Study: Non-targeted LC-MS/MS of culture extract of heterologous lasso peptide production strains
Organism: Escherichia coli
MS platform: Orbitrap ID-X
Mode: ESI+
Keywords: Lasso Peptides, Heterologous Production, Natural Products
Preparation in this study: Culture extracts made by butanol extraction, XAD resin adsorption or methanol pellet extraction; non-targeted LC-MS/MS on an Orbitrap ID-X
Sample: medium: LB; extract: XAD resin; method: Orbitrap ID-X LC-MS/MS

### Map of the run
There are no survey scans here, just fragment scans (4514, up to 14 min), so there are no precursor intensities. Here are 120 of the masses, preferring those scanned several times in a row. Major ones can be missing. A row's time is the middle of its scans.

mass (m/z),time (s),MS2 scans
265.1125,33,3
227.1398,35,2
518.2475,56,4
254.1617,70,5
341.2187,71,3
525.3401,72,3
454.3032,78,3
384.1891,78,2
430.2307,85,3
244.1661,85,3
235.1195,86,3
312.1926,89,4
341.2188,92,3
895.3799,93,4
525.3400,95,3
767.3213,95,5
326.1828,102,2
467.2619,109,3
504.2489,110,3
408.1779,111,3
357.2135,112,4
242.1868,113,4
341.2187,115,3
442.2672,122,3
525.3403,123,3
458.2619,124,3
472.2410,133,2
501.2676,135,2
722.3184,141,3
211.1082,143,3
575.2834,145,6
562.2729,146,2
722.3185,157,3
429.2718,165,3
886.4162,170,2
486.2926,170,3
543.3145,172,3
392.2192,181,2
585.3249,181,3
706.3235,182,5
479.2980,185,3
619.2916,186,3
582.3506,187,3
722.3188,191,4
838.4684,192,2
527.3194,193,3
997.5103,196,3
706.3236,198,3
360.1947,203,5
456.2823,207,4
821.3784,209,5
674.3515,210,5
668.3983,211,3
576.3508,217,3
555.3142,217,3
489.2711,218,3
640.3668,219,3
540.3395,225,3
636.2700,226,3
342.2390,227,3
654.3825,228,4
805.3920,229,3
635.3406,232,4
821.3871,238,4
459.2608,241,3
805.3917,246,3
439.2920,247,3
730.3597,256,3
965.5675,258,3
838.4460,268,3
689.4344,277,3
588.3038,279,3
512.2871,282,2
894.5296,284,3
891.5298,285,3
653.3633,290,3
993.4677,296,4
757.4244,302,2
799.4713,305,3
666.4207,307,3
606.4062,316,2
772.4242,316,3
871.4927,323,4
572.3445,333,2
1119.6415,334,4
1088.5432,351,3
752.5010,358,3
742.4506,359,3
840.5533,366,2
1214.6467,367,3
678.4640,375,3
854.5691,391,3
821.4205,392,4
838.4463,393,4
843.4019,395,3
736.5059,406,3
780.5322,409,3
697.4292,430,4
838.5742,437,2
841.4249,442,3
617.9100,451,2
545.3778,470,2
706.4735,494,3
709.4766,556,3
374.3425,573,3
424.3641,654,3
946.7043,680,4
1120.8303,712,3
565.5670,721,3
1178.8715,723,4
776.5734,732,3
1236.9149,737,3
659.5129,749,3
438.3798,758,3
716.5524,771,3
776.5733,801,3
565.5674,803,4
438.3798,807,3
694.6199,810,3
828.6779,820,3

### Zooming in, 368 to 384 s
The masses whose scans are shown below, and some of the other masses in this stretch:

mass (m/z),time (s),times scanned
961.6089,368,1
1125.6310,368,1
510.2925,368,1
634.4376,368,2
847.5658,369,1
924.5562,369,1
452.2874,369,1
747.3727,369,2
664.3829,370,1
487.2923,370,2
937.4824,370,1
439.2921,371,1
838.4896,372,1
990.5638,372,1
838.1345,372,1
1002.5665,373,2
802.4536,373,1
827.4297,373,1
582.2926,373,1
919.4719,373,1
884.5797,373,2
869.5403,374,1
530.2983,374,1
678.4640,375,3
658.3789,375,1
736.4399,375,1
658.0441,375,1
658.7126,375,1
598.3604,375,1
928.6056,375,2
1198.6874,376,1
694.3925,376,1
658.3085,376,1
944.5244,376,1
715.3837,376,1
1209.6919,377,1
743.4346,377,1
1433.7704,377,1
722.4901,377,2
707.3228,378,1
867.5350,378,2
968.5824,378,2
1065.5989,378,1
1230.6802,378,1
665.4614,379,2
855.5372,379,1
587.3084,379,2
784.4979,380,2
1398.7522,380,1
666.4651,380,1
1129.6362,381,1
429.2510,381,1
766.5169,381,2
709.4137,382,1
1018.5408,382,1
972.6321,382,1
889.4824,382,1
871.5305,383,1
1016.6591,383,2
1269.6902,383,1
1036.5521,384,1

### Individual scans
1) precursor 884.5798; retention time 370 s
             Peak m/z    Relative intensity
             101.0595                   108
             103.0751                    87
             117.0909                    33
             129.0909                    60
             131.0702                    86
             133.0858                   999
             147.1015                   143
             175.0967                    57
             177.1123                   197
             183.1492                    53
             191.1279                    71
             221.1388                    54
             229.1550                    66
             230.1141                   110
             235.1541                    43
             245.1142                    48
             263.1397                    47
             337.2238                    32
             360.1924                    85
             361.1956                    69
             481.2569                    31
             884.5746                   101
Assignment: Low-mass fragments fit 147.1015 C7H15O3+, 133.0858 C6H13O3+, 131.0702 C6H11O3+. Possible markers: 133.0858 (polyethylene glycol unit).

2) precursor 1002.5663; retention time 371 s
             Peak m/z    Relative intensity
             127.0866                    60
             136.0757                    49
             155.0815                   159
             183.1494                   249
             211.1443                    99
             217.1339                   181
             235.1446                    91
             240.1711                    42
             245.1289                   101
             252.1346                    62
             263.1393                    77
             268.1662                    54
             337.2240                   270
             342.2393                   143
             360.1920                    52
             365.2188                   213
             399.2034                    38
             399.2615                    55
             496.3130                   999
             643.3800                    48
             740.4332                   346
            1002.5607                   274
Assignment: Ion C52H76N9O11+, likely [M+H]+ of C52H75N9O11; structure open.
Peak formulas, by exact mass:
127.0866 C6H11N2O+
136.0757 C8H10NO+
155.0815 C7H11N2O2+
183.1494 C10H19N2O+
211.1443 C11H19N2O2+
217.1339 C13H17N2O+
235.1446 C13H19N2O2+
240.1711 C12H22N3O2+
245.1289 C14H17N2O2+
252.1346 C12H18N3O3+
263.1393 C14H19N2O3+
268.1662 C13H22N3O3+
337.2240 C17H29N4O3+
1002.5607 C52H76N9O11+ precursor

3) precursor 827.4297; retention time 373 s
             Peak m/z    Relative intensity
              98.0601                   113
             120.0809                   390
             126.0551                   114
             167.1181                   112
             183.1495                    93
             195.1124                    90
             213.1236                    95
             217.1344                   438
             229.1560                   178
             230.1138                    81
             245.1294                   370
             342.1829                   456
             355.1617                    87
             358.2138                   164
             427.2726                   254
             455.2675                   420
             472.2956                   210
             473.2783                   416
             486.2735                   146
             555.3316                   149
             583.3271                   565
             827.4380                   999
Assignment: Low-mass fragments fit 167.1181 C9H15N2O+, 126.0551 C6H8NO2+, 120.0809 C8H10N+, 98.0601 C5H8NO+. Possible markers: 120.0809 (phenylalanine immonium).

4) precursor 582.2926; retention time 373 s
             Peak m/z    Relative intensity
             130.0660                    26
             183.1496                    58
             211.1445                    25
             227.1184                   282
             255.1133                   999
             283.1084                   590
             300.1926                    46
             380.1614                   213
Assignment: Ion formula probably C29H44NO11+. This scan alone may not settle the call. Much of the strong signal is not assigned to this ion.

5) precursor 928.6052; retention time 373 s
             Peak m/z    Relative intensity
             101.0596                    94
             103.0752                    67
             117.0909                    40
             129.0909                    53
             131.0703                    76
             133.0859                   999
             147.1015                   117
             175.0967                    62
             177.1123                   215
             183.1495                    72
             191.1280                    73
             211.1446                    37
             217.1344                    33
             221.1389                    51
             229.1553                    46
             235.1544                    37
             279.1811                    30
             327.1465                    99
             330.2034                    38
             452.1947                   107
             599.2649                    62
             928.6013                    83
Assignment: Low-mass fragments fit 147.1015 C7H15O3+, 133.0859 C6H13O3+, 131.0703 C6H11O3+, 129.0909 C7H13O2+. Possible markers: 133.0859 (polyethylene glycol unit).

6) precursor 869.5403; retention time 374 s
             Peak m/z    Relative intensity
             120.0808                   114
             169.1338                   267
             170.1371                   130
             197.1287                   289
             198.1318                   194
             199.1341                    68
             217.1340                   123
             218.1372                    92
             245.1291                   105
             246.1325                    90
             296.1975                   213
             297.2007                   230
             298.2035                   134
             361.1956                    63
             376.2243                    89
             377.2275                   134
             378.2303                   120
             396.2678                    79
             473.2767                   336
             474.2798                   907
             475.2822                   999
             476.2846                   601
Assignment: Low-mass fragments fit 169.1338 C9H17N2O+, 120.0808 C8H10N+.

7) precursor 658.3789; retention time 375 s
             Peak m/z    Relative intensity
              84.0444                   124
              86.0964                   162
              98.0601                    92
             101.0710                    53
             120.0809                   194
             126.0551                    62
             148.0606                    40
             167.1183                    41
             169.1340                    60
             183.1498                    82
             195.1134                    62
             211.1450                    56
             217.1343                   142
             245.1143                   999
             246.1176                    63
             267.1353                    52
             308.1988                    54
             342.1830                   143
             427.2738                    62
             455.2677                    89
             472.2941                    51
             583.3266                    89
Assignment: Ion formula probably C32H53N5NaO8+. Another ion of the same compound would help confirm this.
Peak formulas, by exact mass:
84.0444 C4H6NO+
86.0964 C5H12N+
98.0601 C5H8NO+
101.0710 C4H9N2O+
120.0809 C8H10N+
126.0551 C6H8NO2+
148.0606 C5H10NO4+
167.1183 C9H15N2O+
169.1340 C9H17N2O+
183.1498 C10H19N2O+
195.1134 C10H15N2O2+
217.1343 C13H17N2O+
308.1988 C19H27NNaO+
427.2738 C29H35N2O+

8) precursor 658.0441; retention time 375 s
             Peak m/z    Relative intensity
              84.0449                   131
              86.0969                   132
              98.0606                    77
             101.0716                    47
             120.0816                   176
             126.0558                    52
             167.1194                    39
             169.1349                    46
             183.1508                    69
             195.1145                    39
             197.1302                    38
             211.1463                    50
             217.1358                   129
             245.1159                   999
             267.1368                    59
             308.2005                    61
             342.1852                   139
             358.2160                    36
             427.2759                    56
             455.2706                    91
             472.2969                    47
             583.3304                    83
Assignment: Low-mass fragments fit 126.0558 C6H8NO2+, 98.0606 C5H8NO+, 86.0969 C5H12N+, 84.0449 C4H6NO+.

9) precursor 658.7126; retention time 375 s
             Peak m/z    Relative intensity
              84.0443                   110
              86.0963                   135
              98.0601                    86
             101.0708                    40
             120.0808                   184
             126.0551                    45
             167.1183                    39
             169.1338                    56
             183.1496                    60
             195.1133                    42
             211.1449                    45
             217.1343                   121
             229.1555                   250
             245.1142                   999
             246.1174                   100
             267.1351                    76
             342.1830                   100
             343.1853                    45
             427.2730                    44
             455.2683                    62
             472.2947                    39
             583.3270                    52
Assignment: Low-mass fragments fit 169.1338 C9H17N2O+, 120.0808 C8H10N+, 98.0601 C5H8NO+, 86.0963 C5H12N+, 84.0443 C4H6NO+. Possible markers: 120.0808 (phenylalanine immonium).

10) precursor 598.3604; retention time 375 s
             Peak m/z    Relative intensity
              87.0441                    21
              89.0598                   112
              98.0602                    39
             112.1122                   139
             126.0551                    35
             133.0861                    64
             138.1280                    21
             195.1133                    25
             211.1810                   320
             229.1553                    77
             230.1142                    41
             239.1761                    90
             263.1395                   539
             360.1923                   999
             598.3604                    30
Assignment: Ion formula probably C31H52NO10+. This spectrum alone may not be enough to confirm it.
Structure candidates for C31H48O10 [M+NH4]+, most likely first:
CC(C)(c1ccc(OCCOCCOCCOCCO)cc1)c1ccc(OCCOCCOCCOCCO)cc1: 0.20
CCC(c1ccc(OCCOCCOCCOCCO)cc1)c1ccc(OCCOCCOCCOCCO)cc1: 0.04
other: 0.76
Peak formulas, by exact mass:
89.0598 C4H9O2+
133.0861 C6H13O3+
360.1923 C21H28O5+•
598.3604 C31H52NO10+ precursor

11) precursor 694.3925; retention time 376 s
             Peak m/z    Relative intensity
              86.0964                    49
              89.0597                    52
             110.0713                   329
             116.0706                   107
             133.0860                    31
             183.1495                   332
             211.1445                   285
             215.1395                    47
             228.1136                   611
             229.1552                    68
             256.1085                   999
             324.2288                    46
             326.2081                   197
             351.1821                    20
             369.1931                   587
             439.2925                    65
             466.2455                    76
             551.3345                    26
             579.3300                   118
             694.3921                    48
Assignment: Low-mass fragments fit 116.0706 C5H10NO2+, 110.0713 C5H8N3+, 89.0597 C4H9O2+. Possible markers: 110.0713 (histidine immonium).

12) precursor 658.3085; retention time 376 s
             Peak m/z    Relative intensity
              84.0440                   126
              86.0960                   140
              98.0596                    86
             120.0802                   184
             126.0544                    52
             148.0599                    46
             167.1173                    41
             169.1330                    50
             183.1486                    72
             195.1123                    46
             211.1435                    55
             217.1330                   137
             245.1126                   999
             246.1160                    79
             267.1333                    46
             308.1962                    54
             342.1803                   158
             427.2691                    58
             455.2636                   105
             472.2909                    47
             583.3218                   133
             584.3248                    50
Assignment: Low-mass fragments fit 120.0802 C8H10N+, 86.0960 C5H12N+, 84.0440 C4H6NO+. Possible markers: 120.0802 (phenylalanine immonium).

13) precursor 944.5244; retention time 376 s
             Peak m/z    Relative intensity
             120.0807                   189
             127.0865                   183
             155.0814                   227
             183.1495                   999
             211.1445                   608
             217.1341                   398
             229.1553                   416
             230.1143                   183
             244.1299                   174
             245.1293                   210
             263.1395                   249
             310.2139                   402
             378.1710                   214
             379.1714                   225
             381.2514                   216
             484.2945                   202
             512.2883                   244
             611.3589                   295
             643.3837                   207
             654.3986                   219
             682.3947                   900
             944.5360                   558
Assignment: Low-mass fragments fit 127.0865 C6H11N2O+, 120.0807 C8H10N+. Possible markers: 120.0807 (phenylalanine immonium).

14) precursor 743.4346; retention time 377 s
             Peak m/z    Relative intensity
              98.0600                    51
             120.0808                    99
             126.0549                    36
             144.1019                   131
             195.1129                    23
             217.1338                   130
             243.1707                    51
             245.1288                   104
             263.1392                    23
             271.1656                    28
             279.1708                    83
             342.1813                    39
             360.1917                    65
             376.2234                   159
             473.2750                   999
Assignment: Formula candidates: C37H63N2O13+, score 0.14. Low-mass fragments fit 144.1019 C7H14NO2+, 120.0808 C8H10N+, 98.0600 C5H8NO+.

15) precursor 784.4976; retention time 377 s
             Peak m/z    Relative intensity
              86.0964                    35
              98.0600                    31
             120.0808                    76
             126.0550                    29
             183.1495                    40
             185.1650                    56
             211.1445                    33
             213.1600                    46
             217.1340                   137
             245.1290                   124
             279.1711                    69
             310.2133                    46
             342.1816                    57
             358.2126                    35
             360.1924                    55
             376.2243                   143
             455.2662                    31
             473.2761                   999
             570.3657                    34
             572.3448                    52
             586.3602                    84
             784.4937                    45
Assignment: Ion C41H66N7O8+, likely [M+H]+ of C41H65N7O8; structure open.
Peak formulas, by exact mass:
120.0808 C8H10N+
183.1495 C10H19N2O+
185.1650 C10H21N2O+
213.1600 C11H21N2O2+
217.1340 C13H17N2O+
245.1290 C14H17N2O2+
279.1711 C15H23N2O3+
310.2133 C16H28N3O3+
342.1816 C19H24N3O3+
473.2761 C25H37N4O5+
572.3448 C30H46N5O6+
586.3602 C31H48N5O6+
784.4937 C41H66N7O8+ precursor

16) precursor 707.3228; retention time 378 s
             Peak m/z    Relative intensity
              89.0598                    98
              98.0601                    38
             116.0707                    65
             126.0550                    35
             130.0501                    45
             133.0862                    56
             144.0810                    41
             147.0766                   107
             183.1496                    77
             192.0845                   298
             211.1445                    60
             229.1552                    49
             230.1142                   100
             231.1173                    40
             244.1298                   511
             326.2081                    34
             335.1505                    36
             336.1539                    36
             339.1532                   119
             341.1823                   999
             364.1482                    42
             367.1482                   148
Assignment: Low-mass fragments fit 147.0766 C5H11N2O3+, 133.0862 C6H13O3+, 116.0707 C5H10NO2+, 89.0598 C4H9O2+.

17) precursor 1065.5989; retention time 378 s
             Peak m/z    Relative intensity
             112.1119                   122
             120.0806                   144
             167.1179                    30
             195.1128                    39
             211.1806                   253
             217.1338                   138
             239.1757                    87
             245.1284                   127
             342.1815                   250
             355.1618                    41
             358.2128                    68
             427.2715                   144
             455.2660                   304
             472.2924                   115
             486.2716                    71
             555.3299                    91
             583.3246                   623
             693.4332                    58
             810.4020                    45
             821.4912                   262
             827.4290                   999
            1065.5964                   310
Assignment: Low-mass fragments fit 120.0806 C8H10N+, 112.1119 C7H14N+.

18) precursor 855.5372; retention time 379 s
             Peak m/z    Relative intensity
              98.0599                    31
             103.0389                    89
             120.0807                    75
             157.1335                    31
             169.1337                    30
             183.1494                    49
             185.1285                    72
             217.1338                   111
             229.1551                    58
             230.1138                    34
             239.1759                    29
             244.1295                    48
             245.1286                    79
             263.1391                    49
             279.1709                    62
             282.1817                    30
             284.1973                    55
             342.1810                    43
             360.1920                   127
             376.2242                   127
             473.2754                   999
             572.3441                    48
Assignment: Low-mass fragments fit 120.0807 C8H10N+, 103.0389 C4H7O3+.

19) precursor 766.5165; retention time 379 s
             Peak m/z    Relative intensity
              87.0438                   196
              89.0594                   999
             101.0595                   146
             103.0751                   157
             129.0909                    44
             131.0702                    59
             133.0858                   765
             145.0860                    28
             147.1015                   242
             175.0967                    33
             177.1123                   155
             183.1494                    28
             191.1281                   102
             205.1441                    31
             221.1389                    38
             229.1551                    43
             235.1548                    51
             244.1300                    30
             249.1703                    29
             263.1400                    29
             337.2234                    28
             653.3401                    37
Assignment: Ion C35H76NO16+, likely [M+NH4]+ of C35H72O16; structure open. Likely class: Organooxygen compounds. This scan alone may not settle the call.
Peak formulas, by exact mass:
87.0438 C4H7O2+
89.0594 C4H9O2+
101.0595 C5H9O2+
103.0751 C5H11O2+
129.0909 C7H13O2+
131.0702 C6H11O3+
133.0858 C6H13O3+
147.1015 C7H15O3+
177.1123 C8H17O4+
191.1281 C9H19O4+
235.1548 C11H23O5+

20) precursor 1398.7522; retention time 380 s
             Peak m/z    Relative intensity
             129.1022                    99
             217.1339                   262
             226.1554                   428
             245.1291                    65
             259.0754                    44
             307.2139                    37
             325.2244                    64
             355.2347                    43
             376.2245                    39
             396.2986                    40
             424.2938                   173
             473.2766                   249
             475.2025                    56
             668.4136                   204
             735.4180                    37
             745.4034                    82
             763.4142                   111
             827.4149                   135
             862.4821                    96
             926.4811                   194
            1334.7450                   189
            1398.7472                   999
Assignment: Ion formula probably C66H104N13O20+. Another ion of the same compound would help confirm this.
Peak formulas, by exact mass:
129.1022 C6H13N2O+
217.1339 C13H17N2O+
226.1554 C11H20N3O2+
245.1291 C14H17N2O2+
307.2139 C16H27N4O2+
325.2244 C16H29N4O3+
1398.7472 C66H104N13O20+ precursor

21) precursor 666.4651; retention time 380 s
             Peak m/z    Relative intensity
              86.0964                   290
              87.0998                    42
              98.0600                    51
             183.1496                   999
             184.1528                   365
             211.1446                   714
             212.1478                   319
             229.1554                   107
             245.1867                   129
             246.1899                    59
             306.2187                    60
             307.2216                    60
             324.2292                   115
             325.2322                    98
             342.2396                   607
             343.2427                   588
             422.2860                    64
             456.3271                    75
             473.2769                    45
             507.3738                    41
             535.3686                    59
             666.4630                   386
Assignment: Ion C34H61N6O7+, likely [M+H]+ of C34H60N6O7; structure open. The selected precursor is its M+1 isotope peak.

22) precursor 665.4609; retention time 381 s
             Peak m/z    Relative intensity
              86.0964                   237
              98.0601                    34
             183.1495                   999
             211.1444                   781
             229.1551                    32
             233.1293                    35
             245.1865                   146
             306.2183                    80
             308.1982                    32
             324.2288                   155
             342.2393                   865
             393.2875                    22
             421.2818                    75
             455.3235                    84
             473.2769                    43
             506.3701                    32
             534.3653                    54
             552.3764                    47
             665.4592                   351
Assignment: Ion C34H61N6O7+, likely [M+H]+ of C34H60N6O7; structure open. Likely class: Carboxylic acids and derivatives.
Peak formulas, by exact mass:
86.0964 C5H12N+
183.1495 C10H19N2O+
211.1444 C11H19N2O2+
245.1865 C12H25N2O3+
306.2183 C17H28N3O2+
324.2288 C17H30N3O3+
342.2393 C17H32N3O4+
421.2818 C22H37N4O4+
455.3235 C23H43N4O5+
534.3653 C28H48N5O5+
552.3764 C28H50N5O6+
665.4592 C34H61N6O7+ precursor

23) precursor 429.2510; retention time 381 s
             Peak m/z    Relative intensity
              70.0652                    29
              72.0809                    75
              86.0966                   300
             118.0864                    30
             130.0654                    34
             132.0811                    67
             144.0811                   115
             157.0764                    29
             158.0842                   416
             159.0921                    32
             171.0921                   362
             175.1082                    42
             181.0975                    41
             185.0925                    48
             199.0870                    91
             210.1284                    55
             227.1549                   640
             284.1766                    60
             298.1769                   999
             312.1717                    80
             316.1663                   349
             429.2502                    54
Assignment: Ion C23H33N4O4+, likely [M+H]+ of C23H32N4O4; structure open.
Peak formulas, by exact mass:
72.0809 C4H10N+
86.0966 C5H12N+
132.0811 C9H10N+
144.0811 C10H10N+
158.0842 C10H10N2+•
171.0921 C11H11N2+
175.1082 C7H15N2O3+
181.0975 C9H13N2O2+
185.0925 C8H13N2O3+
199.0870 C12H11N2O+
210.1284 C15H16N+
227.1549 C15H19N2+
284.1766 C17H22N3O+
298.1769 C14H24N3O4+
312.1717 C18H22N3O2+
316.1663 C17H22N3O3+
429.2502 C23H33N4O4+ precursor

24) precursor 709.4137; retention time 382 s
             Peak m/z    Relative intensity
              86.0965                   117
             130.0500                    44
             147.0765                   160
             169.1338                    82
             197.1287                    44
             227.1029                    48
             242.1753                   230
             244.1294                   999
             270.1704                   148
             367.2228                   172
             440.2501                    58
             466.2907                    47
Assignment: Formula candidates: C34H57N6O10+, score 0.09. Low-mass fragments fit 169.1338 C9H17N2O+, 147.0765 C5H11N2O3+, 86.0965 C5H12N+.

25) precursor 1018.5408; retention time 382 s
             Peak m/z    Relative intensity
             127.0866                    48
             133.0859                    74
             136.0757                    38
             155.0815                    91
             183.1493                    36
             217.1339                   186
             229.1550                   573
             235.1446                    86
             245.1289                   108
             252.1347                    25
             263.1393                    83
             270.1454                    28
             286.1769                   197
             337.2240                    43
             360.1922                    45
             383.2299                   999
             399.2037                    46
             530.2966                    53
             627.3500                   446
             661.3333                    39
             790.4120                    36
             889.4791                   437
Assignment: Low-mass fragments fit 155.0815 C7H11N2O2+, 133.0859 C6H13O3+.

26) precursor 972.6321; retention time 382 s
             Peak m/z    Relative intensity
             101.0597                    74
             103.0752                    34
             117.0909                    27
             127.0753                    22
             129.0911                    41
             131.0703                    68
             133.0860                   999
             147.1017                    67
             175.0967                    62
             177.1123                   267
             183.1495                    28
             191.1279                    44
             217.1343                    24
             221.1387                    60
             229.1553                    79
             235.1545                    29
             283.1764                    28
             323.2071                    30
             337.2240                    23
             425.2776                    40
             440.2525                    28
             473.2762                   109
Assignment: Low-mass fragments fit 147.1017 C7H15O3+, 133.0860 C6H13O3+, 131.0703 C6H11O3+, 101.0597 C5H9O2+. Possible markers: 133.0860 (polyethylene glycol unit).

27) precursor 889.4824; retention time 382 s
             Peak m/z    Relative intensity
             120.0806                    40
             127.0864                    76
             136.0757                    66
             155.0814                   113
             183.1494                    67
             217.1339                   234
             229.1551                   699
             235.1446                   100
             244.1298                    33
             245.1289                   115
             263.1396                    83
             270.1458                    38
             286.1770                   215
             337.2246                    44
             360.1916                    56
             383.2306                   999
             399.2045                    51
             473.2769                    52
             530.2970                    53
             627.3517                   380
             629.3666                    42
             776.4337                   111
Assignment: [M+H]+ of C46H64N8O10; a weak lead is CCC(C)C(NC(=O)C1CCCN1C(=O)CNC(=O)C1CCCN1C(=O)C(Cc1ccccc1)NC(=O)C1CCCN1C(=O)C(Cc1ccc(O)cc1)NC(=O)C(N)C(C)C)C(=O)O or something close to it. Likely class: Carboxylic acids and derivatives.
Structure candidates for C46H64N8O10 [M+H]+, most likely first:
CCC(C)C(NC(=O)C1CCCN1C(=O)CNC(=O)C1CCCN1C(=O)C(Cc1ccccc1)NC(=O)C1CCCN1C(=O)C(Cc1ccc(O)cc1)NC(=O)C(N)C(C)C)C(=O)O: 0.37
CCC(C)C(NC(=O)C1CCCN1C(=O)CNC(=O)C1CCCN1C(=O)C(Cc1ccccc1)NC(=O)C1CCCN1C(=O)C(NC(=O)C(N)Cc1ccc(O)cc1)C(C)C)C(=O)O (in silico): 0.03
other: 0.60
Peak formulas, by exact mass:
127.0864 C6H11N2O+
136.0757 C8H10NO+
155.0814 C7H11N2O2+
183.1494 C10H19N2O+
217.1339 C13H17N2O+
229.1551 C11H21N2O3+
235.1446 C13H19N2O2+
245.1289 C14H17N2O2+
263.1396 C14H19N2O3+
337.2246 C17H29N4O3+
360.1916 C19H26N3O4+
776.4337 C41H58N7O8+

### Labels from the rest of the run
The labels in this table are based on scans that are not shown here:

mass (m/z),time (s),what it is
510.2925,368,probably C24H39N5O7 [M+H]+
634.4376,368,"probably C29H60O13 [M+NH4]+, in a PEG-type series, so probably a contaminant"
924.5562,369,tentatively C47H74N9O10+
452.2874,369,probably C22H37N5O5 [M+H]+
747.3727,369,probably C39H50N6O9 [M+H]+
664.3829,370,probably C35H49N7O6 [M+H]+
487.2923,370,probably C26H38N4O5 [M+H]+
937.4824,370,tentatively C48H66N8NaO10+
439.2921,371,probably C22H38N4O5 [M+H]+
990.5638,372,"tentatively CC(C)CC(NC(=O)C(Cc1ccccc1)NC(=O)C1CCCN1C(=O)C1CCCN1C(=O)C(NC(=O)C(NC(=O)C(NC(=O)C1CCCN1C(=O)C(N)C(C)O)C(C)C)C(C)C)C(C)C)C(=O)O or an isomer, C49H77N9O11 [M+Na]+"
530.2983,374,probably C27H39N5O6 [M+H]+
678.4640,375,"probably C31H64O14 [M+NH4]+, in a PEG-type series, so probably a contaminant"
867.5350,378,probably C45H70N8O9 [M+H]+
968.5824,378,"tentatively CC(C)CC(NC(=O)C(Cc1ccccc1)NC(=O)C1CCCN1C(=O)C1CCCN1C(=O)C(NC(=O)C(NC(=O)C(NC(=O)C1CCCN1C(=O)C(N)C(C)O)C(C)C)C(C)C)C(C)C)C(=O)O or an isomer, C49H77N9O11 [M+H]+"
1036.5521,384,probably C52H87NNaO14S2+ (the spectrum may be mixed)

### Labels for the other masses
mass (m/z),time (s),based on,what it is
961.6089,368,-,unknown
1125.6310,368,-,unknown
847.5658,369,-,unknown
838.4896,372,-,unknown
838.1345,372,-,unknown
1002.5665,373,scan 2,probably C52H75N9O11 [M+H]+
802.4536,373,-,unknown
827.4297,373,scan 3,unknown
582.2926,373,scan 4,tentatively C29H44NO11+ (the spectrum may be mixed)
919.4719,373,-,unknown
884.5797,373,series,"probably a PEG-type polymer or detergent, one of a series with steps of C2H4O"
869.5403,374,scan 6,unknown
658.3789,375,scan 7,tentatively C32H53N5NaO8+
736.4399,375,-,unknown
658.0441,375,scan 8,unknown
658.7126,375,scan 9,unknown
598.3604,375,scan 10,tentatively C31H52NO10+
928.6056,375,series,"probably a PEG-type polymer or detergent, one of a series with steps of C2H4O"
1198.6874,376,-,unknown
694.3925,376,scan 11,unknown
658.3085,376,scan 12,unknown
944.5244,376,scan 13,unknown
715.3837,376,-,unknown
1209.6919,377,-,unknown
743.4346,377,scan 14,unknown
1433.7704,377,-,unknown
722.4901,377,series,"probably a PEG-type polymer or detergent, one of a series with steps of C2H4O"
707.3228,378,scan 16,unknown
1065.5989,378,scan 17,unknown
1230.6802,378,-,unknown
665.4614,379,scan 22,probably C34H60N6O7 [M+H]+
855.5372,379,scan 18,unknown
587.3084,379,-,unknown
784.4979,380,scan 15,probably C41H65N7O8 [M+H]+
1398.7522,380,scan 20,tentatively C66H104N13O20+
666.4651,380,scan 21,perhaps an isotope peak of C34H61N6O7+
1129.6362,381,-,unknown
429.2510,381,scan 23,probably C23H32N4O4 [M+H]+
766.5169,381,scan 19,"probably C35H72O16 [M+NH4]+, in a PEG-type series, so probably a contaminant"
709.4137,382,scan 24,unknown
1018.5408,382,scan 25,unknown
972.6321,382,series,"probably a PEG-type polymer or detergent, one of a series with steps of C2H4O"
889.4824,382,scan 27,"tentatively CCC(C)C(NC(=O)C1CCCN1C(=O)CNC(=O)C1CCCN1C(=O)C(Cc1ccccc1)NC(=O)C1CCCN1C(=O)C(Cc1ccc(O)cc1)NC(=O)C(N)C(C)C)C(=O)O or an isomer, C46H64N8O10 [M+H]+"
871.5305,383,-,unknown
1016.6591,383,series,"probably a PEG-type polymer or detergent, one of a series with steps of C2H4O"
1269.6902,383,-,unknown